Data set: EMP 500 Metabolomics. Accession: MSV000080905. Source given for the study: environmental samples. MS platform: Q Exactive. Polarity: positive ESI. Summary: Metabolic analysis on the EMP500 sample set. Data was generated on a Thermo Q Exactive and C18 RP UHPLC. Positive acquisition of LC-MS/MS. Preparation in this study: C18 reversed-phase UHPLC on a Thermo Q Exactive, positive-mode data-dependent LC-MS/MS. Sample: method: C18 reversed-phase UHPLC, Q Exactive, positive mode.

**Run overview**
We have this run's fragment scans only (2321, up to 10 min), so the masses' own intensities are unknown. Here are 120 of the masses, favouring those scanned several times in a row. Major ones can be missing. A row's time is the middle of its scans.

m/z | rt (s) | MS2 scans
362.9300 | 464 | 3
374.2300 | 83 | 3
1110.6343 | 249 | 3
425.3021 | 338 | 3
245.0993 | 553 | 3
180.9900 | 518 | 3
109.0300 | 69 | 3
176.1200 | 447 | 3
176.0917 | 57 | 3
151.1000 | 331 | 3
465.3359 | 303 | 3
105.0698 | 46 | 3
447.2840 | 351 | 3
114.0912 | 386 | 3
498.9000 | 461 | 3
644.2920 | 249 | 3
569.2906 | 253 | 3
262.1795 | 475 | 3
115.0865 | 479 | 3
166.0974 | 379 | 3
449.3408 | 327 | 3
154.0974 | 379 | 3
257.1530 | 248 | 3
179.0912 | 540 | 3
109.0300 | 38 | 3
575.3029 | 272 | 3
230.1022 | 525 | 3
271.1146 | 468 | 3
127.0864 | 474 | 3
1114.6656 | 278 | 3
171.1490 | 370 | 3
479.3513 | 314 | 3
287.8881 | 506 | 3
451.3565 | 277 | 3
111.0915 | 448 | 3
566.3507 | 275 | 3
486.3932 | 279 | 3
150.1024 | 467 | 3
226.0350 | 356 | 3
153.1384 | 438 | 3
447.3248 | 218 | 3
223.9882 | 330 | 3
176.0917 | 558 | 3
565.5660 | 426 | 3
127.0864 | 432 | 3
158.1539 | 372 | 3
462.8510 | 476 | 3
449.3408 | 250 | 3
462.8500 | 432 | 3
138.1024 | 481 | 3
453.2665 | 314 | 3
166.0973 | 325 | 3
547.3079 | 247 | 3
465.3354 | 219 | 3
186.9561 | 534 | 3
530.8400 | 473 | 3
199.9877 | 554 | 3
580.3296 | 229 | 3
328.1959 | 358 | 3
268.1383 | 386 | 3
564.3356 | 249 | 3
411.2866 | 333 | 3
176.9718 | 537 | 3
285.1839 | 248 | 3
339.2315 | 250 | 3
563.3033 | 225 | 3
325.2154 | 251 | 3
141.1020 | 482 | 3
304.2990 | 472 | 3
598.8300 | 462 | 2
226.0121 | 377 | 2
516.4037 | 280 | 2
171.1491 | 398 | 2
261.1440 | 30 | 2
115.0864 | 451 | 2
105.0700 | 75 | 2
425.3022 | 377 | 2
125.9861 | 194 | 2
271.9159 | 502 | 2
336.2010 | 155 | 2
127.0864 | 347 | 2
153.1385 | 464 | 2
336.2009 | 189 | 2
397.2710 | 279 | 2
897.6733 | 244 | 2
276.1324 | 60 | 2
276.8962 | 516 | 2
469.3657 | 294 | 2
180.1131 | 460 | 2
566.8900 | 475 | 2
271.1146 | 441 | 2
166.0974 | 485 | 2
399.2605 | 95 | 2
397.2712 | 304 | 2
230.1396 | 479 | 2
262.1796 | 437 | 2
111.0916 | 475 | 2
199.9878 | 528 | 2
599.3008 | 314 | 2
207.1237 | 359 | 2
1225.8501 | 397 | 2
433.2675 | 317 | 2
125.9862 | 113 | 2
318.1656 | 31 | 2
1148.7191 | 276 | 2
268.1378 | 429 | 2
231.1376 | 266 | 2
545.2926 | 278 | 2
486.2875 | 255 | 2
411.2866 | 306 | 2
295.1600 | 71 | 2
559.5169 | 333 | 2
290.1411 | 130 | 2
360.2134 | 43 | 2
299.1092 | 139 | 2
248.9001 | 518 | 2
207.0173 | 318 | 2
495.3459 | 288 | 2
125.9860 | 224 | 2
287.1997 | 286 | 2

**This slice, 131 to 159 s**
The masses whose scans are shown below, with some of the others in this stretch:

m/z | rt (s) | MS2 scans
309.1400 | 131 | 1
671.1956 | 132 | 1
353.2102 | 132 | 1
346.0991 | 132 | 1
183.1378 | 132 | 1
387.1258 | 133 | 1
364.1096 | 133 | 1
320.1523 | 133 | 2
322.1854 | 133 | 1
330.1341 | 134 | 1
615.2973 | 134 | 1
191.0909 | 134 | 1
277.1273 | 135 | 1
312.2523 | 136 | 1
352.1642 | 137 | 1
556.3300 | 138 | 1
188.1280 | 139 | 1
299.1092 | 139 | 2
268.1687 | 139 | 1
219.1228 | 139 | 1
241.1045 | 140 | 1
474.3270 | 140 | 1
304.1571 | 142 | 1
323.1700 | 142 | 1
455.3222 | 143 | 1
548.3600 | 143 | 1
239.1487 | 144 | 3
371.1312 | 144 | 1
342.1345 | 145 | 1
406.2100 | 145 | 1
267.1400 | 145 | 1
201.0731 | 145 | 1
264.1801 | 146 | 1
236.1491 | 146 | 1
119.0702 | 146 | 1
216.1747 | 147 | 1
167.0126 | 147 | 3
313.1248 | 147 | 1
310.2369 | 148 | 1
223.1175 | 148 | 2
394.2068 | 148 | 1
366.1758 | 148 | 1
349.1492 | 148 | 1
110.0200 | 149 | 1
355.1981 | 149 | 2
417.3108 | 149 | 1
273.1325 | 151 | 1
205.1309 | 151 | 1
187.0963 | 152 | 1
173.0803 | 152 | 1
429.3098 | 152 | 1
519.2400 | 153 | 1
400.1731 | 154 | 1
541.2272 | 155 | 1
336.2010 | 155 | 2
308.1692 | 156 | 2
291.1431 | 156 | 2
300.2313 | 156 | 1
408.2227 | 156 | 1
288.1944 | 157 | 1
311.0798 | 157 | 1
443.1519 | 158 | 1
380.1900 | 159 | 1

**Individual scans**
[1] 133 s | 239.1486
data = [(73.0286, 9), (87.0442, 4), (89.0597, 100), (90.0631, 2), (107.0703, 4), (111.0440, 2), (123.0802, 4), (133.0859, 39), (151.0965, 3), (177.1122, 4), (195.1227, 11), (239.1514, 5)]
[M+H]+ of C10H22O6, probably pentaethylene glycol, OCCOCCOCCOCCOCCO. (p = 0.88). Likely class: Organooxygen compounds.
Peaks: 73.0286 C3H5O2+; 89.0597 C4H9O2+ from *CCOCCO; 133.0859 C6H13O3+ from *CCOCCOCCO; 177.1122 C8H17O4+ from *CCOCCOCCOCCO; 195.1227 C8H19O5+; 239.1514 precursor
Candidates for C10H22O6 [M+H]+, with the chance of each: 0.88 pentaethylene glycol, OCCOCCOCCOCCOCCO; 0.12 other

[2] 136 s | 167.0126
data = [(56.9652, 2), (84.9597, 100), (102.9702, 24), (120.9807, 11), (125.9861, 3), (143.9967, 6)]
Reads as inorganic or metal-containing ion. (p = 0.80)

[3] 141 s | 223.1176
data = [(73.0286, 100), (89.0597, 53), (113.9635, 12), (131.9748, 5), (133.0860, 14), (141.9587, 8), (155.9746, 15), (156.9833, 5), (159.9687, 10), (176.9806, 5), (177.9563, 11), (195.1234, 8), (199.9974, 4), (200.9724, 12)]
[M+H]+ of C9H18O6; best candidate, uncertain: 2-[2-[2-(2-hydroxyethoxy)ethoxy]ethoxy]ethyl formate, O=COCCOCCOCCOCCO. (p = 0.51). Likely class: Carboxylic acids and derivatives.
Peaks: 73.0286 C3H5O2+; 89.0597 C4H9O2+; 133.0860 C6H13O3+; 195.1234 C8H19O5+
Candidates for C9H18O6 [M+H]+, with the chance of each: 0.51 2-[2-[2-(2-hydroxyethoxy)ethoxy]ethoxy]ethyl formate, O=COCCOCCOCCOCCO; 0.49 other

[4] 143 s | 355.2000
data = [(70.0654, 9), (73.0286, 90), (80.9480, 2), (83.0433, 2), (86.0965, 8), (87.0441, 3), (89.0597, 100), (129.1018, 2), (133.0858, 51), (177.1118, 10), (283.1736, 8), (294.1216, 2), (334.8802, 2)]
Tentative composition C21H27N2O3+. This scan alone may not settle the call. (p = 0.66).
Peaks: 70.0654 C4H8N+; 73.0286 C3H5O2+; 86.0965 C5H12N+

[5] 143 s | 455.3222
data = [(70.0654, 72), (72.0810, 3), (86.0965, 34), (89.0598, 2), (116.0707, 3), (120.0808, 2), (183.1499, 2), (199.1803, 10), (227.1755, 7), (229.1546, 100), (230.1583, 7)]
Composition C23H43N4O5+; not identified further. (p = 1.00). Likely class: Polypeptides.
Peaks: 70.0654 C4H8N+; 86.0965 C5H12N+; 199.1803 C11H23N2O+; 227.1755 C12H23N2O2+; 229.1546 C11H21N2O3+

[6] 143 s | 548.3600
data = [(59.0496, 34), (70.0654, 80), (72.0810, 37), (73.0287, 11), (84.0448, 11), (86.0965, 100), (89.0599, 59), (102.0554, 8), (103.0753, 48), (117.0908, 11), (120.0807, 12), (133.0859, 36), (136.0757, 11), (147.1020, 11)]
Composition C24H54NO12+; not identified further. This scan alone may not settle the call. (p = 0.91).
Peaks: 59.0496 C3H7O+; 73.0287 C3H5O2+; 89.0599 C4H9O2+; 103.0753 C5H11O2+; 117.0908 C6H13O2+; 133.0859 C6H13O3+; 147.1020 C7H15O3+

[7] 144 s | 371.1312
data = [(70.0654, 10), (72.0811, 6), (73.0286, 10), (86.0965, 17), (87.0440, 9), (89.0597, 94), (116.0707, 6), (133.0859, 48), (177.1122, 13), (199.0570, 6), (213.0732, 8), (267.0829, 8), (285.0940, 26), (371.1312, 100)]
Low-mass fragments fit 133.0859 C6H13O3+, 116.0707 C5H10NO2+, 89.0597 C4H9O2+, 87.0440 C4H7O2+, 86.0965 C5H12N+, 73.0286 C3H5O2+, 72.0811 C4H10N+, 70.0654 C4H8N+. Often a marker: 133.0859 (polyethylene glycol unit), 89.0597 (polyethylene glycol unit), 86.0965 (leucine or isoleucine immonium); isomers are possible. Formula: undetermined. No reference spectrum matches.

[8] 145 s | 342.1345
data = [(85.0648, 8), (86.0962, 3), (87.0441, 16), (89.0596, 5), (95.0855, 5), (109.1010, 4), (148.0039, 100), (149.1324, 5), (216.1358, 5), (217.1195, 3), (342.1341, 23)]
Low-mass fragments fit 149.1324 C11H17+, 87.0441 C4H7O2+, 85.0648 C5H9O+. Candidate ion formulas, none certain: C14H25NNaO5S+, score 0.24. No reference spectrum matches.

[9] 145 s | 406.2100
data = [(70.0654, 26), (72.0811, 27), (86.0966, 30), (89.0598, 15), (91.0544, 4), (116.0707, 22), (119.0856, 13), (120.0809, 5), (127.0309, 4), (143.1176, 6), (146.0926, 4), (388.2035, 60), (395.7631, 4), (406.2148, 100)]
Low-mass fragments fit 120.0809 C8H10N+, 119.0856 C9H11+, 116.0707 C5H10NO2+, 91.0544 C7H7+, 89.0598 C4H9O2+, 86.0966 C5H12N+, 72.0811 C4H10N+, 70.0654 C4H8N+. Often a marker: 89.0598 (polyethylene glycol unit), 86.0966 (leucine or isoleucine immonium), 70.0654 (proline immonium); isomers are possible. Formula: undetermined. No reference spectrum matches.

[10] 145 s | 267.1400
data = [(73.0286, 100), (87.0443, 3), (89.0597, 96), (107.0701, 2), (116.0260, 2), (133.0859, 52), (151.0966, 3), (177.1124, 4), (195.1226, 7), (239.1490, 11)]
Low-mass fragments fit 89.0597 C4H9O2+, 73.0286 C3H5O2+. Often a marker: 89.0597 (polyethylene glycol unit); isomers are possible. Formula: undetermined. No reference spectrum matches.

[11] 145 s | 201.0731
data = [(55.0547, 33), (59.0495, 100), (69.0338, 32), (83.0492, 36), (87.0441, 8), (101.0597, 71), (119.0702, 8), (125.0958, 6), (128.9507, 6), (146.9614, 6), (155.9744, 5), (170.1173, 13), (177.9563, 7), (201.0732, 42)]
Composition C7H14NaO5+; not identified further. Another ion of the same compound would help confirm this. (p = 0.92).
Peaks: 55.0547 C4H7+; 59.0495 C3H7O+; 69.0338 C4H5O+; 83.0492 C5H7O+; 87.0441 C4H7O2+; 101.0597 C5H9O2+; 119.0702 C5H11O3+; 201.0732 precursor

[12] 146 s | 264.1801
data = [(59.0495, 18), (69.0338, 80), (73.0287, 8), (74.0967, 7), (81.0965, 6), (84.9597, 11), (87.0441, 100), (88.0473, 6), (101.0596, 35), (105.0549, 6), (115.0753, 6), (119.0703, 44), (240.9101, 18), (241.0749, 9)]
C12H26NO5+; most likely C12H22O5 as [M+NH4]+. No structure assigned. (p = 0.90).
Peaks: 59.0495 C3H7O+; 69.0338 C4H5O+; 73.0287 C3H5O2+; 87.0441 C4H7O2+; 101.0596 C5H9O2+; 105.0549 C4H9O3+; 115.0753 C6H11O2+; 119.0703 C5H11O3+

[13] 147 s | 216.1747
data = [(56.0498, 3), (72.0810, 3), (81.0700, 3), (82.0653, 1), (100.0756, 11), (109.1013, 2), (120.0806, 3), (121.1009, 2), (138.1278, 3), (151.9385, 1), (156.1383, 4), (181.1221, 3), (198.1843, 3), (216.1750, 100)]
Tentative composition C15H22N+. This scan alone may not settle the call.

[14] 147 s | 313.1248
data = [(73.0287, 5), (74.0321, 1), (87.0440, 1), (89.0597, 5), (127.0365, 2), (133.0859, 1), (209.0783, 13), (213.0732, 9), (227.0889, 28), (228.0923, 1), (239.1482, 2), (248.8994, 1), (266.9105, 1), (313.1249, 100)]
C13H22NaO7+; most likely C13H22O7 as [M+Na]+. No structure assigned. (p = 0.95).
Peaks: 73.0287 C3H5O2+; 89.0597 C4H9O2+; 127.0365 C4H8NaO3+; 209.0783 C9H14NaO4+; 213.0732 C8H14NaO5+; 227.0889 C9H16NaO5+; 313.1249 precursor
Candidates for C13H22O7 [M+Na]+, with the chance of each: 0.13 COC(=O)CC(C)OC(=O)CC(C)OC(=O)CC(C)O; 0.87 other

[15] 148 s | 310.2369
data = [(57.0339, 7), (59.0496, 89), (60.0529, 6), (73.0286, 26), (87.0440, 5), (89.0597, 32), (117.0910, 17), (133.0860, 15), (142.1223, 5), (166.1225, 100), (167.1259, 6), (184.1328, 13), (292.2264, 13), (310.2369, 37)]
Tentative composition C18H32NO3+. (p = 0.81).
Peaks: 57.0339 C3H5O+; 59.0496 C3H7O+; 73.0286 C3H5O2+; 87.0440 C4H7O2+; 117.0910 C6H13O2+; 142.1223 C8H16NO+; 166.1225 C10H16NO+; 184.1328 C10H18NO2+; 292.2264 C18H30NO2+; 310.2369 precursor

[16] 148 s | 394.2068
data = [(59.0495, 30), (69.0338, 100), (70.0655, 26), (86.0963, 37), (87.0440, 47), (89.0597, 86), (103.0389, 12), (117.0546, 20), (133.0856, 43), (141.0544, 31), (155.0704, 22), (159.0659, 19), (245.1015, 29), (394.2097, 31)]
Candidate ion formulas, none certain: C17H32NO9+, score 0.85. Assuming C17H32NO9+: peaks explained: 245.1015 C11H17O6+, 159.0659 C7H11O4+, 155.0704 C8H11O3+, 141.0544 C7H9O3+, 133.0856 C6H13O3+, 117.0546 C5H9O3+, 103.0389 C4H7O3+, 89.0597 C4H9O2+, 87.0440 C4H7O2+, 69.0338 C4H5O+, 59.0495 C3H7O+. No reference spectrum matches.

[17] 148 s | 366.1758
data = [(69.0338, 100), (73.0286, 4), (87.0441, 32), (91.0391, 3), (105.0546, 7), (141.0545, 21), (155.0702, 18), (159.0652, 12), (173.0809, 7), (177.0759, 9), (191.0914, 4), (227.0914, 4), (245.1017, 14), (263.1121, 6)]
Candidate ion formulas, none certain: C15H28NO9+, score 0.87. The first would be C15H24O9 as [M+NH4]+. Assuming C15H28NO9+: fragment formulas: 263.1121 C11H19O7+, 245.1017 C11H17O6+, 191.0914 C8H15O5+, 177.0759 C7H13O5+, 173.0809 C8H13O4+, 159.0652 C7H11O4+, 155.0702 C8H11O3+, 141.0545 C7H9O3+, 105.0546 C4H9O3+, 87.0441 C4H7O2+, 69.0338 C4H5O+. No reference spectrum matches.

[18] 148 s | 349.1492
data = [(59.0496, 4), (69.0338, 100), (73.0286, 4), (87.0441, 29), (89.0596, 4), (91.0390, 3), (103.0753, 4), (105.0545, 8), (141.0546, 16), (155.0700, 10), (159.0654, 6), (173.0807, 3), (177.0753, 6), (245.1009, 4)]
Formula C15H24O9 ([M+H]+), rings plus double bonds: 4. No structure assigned.
Peaks: 59.0496 C3H7O+; 69.0338 C4H5O+; 73.0286 C3H5O2+; 87.0441 C4H7O2+; 105.0545 C4H9O3+; 141.0546 C7H9O3+; 155.0700 C8H11O3+; 159.0654 C7H11O4+; 177.0753 C7H13O5+; 245.1009 C11H17O6+

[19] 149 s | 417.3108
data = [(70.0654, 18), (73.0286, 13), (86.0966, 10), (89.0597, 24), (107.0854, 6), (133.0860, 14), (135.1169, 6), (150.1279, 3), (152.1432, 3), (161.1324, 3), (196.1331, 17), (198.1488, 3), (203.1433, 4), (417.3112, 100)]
Low-mass fragments fit 161.1324 C12H17+, 152.1432 C10H18N+, 150.1279 C10H16N+, 135.1169 C10H15+, 133.0860 C6H13O3+, 107.0854 C8H11+, 89.0597 C4H9O2+, 86.0966 C5H12N+, 73.0286 C3H5O2+, 70.0654 C4H8N+. Often a marker: 133.0860 (polyethylene glycol unit), 89.0597 (polyethylene glycol unit), 86.0966 (leucine or isoleucine immonium); isomers are possible. Formula: undetermined. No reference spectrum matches.

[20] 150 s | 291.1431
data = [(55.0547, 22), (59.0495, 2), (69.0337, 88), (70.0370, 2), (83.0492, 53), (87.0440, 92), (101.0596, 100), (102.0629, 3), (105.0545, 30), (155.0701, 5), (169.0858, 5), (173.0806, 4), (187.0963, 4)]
C13H23O7+; most likely C13H22O7 as [M+H]+. No structure assigned. (p = 0.99).
Peaks: 55.0547 C4H7+; 69.0337 C4H5O+; 83.0492 C5H7O+; 87.0440 C4H7O2+; 101.0596 C5H9O2+; 105.0545 C4H9O3+; 155.0701 C8H11O3+; 169.0858 C9H13O3+; 187.0963 C9H15O4+

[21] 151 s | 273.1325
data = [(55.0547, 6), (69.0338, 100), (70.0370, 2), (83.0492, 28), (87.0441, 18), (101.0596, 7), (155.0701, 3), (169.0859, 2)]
Appears at about the same time as scan 20, and together they fit one molecule, C13H22O7, as [M+H]+ there and [M+H-H2O]+ here. The ion is then C13H21O6+.
Peaks: 55.0547 C4H7+; 69.0338 C4H5O+; 83.0492 C5H7O+; 87.0441 C4H7O2+; 101.0596 C5H9O2+
Candidates for C13H20O6 [M+H]+, with the chance of each: 0.15 CC1CCC(=O)OC(C)CC(=O)OC(C)CC(=O)O1 (in silico); 0.11 CC1CC(=O)OC(CCCC2OC(=O)CC(C)O2)O1; 0.05 CCC1CC(=O)OC(C)CC(=O)OC(C)CC(=O)O1; 0.04 C=C(C)C(=O)OCC(CO)(CO)COC(=O)C(=C)C; 0.65 other

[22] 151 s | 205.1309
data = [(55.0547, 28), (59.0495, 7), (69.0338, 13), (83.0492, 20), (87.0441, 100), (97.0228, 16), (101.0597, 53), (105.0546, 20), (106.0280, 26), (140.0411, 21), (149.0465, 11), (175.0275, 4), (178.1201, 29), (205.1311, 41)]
Composition C10H18N2NaO+; not identified further. This scan alone may not settle the call. Some main peaks are unassigned, so the spectrum may be mixed.

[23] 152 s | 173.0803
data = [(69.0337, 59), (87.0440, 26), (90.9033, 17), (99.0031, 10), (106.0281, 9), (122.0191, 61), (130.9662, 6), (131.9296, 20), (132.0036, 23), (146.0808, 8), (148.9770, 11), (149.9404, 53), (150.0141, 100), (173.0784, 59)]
Low-mass fragments fit 87.0440 C4H7O2+, 69.0337 C4H5O+. Formula: undetermined. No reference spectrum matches.

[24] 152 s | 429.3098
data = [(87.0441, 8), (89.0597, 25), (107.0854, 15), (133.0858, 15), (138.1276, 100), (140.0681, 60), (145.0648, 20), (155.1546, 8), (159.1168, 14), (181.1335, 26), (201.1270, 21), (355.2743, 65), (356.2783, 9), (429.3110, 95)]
Composition C26H41N2O3+; not identified further. (p = 0.96).
Peaks: 87.0441 C4H7O2+; 107.0854 C8H11+; 138.1276 C9H16N+; 145.0648 C10H9O+; 155.1546 C9H19N2+; 159.1168 C12H15+; 181.1335 C10H17N2O+; 201.1270 C14H17O+; 355.2743 C23H35N2O+; 429.3110 precursor

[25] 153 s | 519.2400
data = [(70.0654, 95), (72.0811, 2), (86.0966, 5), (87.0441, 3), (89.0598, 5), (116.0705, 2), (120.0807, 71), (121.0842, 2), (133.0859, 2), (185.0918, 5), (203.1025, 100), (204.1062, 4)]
Low-mass fragments fit 120.0807 C8H10N+, 89.0598 C4H9O2+, 70.0654 C4H8N+. Often a marker: 120.0807 (phenylalanine immonium), 70.0654 (proline immonium); isomers are possible. Candidate ion formulas, none certain: C19H39N2O14+, score 0.18. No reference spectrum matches.

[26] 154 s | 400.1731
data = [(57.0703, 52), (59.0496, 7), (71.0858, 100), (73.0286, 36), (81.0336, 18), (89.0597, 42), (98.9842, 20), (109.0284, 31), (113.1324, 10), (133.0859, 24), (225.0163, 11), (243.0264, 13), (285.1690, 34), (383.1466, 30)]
Precursor loses NH3 to 383.1466. Candidate ion formulas, none certain: C15H31NO9P+, score 0.71. Assuming C15H31NO9P+: peaks explained: 383.1466 C15H28O9P+, 243.0264 C6H12O8P+, 225.0163 C6H10O7P+, 133.0859 C6H13O3+, 113.1324 C8H17+, 109.0284 C6H5O2+, 98.9842 H4O4P+, 89.0597 C4H9O2+, 81.0336 C5H5O+, 73.0286 C3H5O2+, 71.0858 C5H11+, 59.0496 C3H7O+, 57.0703 C4H9+. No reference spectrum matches.

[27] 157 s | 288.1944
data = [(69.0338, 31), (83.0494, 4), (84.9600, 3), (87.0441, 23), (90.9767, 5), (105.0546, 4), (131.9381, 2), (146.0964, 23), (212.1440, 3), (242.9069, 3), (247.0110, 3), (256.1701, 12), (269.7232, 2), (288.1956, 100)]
Low-mass fragments fit 146.0964 C10H12N+, 87.0441 C4H7O2+, 83.0494 C5H7O+, 69.0338 C4H5O+. Candidate ion formulas, none certain: C18H26NO2+, score 0.42. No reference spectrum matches.

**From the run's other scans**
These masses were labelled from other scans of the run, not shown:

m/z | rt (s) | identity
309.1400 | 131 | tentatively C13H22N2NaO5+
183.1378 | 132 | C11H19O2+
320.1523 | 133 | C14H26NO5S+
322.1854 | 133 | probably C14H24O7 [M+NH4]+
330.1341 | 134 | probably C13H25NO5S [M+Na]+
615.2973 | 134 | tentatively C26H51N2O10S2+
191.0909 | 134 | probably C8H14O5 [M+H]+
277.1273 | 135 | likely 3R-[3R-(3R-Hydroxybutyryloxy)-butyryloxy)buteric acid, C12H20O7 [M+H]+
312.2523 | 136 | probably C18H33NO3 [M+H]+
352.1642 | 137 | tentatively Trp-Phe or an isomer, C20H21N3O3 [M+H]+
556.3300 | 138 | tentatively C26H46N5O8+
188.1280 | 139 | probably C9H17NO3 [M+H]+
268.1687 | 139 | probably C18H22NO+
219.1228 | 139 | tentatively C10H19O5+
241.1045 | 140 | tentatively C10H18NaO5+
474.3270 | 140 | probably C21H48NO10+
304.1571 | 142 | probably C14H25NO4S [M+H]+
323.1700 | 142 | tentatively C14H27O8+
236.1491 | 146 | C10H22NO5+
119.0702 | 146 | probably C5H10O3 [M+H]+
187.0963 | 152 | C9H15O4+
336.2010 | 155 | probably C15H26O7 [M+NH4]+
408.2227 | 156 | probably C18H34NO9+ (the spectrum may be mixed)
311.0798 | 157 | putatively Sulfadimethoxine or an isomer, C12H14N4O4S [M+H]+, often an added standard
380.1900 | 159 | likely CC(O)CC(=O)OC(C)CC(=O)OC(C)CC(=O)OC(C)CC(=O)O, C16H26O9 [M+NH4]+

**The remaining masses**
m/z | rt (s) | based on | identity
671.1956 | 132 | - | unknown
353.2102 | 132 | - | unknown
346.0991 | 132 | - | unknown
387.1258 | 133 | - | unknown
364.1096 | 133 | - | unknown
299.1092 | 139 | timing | probably [M+Na]+ of the molecule that gives 277.1273 (C12H20O7)
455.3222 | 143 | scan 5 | C23H43N4O5+
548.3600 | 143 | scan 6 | probably C24H54NO12+
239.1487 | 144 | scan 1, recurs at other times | likely pentaethylene glycol, C10H22O6 [M+H]+, usually a lab contaminant (perhaps background, or a peak's tail)
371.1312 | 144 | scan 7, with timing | probably [M+Na]+ of the molecule that gives 349.1492 (C15H24O9)
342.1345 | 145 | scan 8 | unknown
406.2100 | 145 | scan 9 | unknown
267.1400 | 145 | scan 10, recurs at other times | unknown (perhaps background, or a peak's tail)
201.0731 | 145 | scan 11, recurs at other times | probably C7H14NaO5+ (perhaps background, or a peak's tail)
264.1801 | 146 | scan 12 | probably C12H22O5 [M+NH4]+
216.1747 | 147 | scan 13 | tentatively C15H22N+
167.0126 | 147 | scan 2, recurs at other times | probably an inorganic or metal-containing ion (perhaps background, or a peak's tail)
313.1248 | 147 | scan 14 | probably C13H22O7 [M+Na]+
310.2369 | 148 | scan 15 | tentatively C18H32NO3+
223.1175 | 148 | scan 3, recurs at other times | tentatively 2-[2-[2-(2-hydroxyethoxy)ethoxy]ethoxy]ethyl formate, C9H18O6 [M+H]+, usually a lab contaminant (perhaps background, or a peak's tail)
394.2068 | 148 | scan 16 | unknown
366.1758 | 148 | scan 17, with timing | probably [M+NH4]+ of the molecule that gives 349.1492 (C15H24O9)
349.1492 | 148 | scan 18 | probably C15H24O9 [M+H]+
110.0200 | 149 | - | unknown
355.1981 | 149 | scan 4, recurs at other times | tentatively C21H27N2O3+ (perhaps background, or a peak's tail)
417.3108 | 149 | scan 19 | unknown
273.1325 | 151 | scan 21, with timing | probably [M+H-H2O]+ of the molecule that gives 291.1431 (C13H22O7)
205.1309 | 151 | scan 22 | probably C10H18N2NaO+ (the spectrum may be mixed)
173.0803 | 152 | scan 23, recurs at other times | unknown (perhaps background, or a peak's tail)
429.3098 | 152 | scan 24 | C26H41N2O3+
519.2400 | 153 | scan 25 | unknown
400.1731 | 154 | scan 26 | unknown
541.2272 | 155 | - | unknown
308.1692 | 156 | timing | probably [M+NH4]+ of the molecule that gives 291.1431 (C13H22O7)
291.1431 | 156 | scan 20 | probably C13H22O7 [M+H]+
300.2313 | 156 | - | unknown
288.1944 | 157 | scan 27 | unknown
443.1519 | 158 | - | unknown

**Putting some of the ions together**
- At 135 s, 2 masses probably come from one molecule, likely 3R-[3R-(3R-Hydroxybutyryloxy)-butyryloxy)buteric acid (C12H20O7): 277.1273 [M+H]+ and 299.1092 [M+Na]+.
- At 148 s, 3 masses probably come from one molecule, C15H24O9: 349.1492 [M+H]+, 371.1312 [M+Na]+ and 366.1758 [M+NH4]+.
- At 156 s, 3 masses probably come from one molecule, C13H22O7: 291.1431 [M+H]+, 308.1692 [M+NH4]+ and 273.1325 [M+H-H2O]+.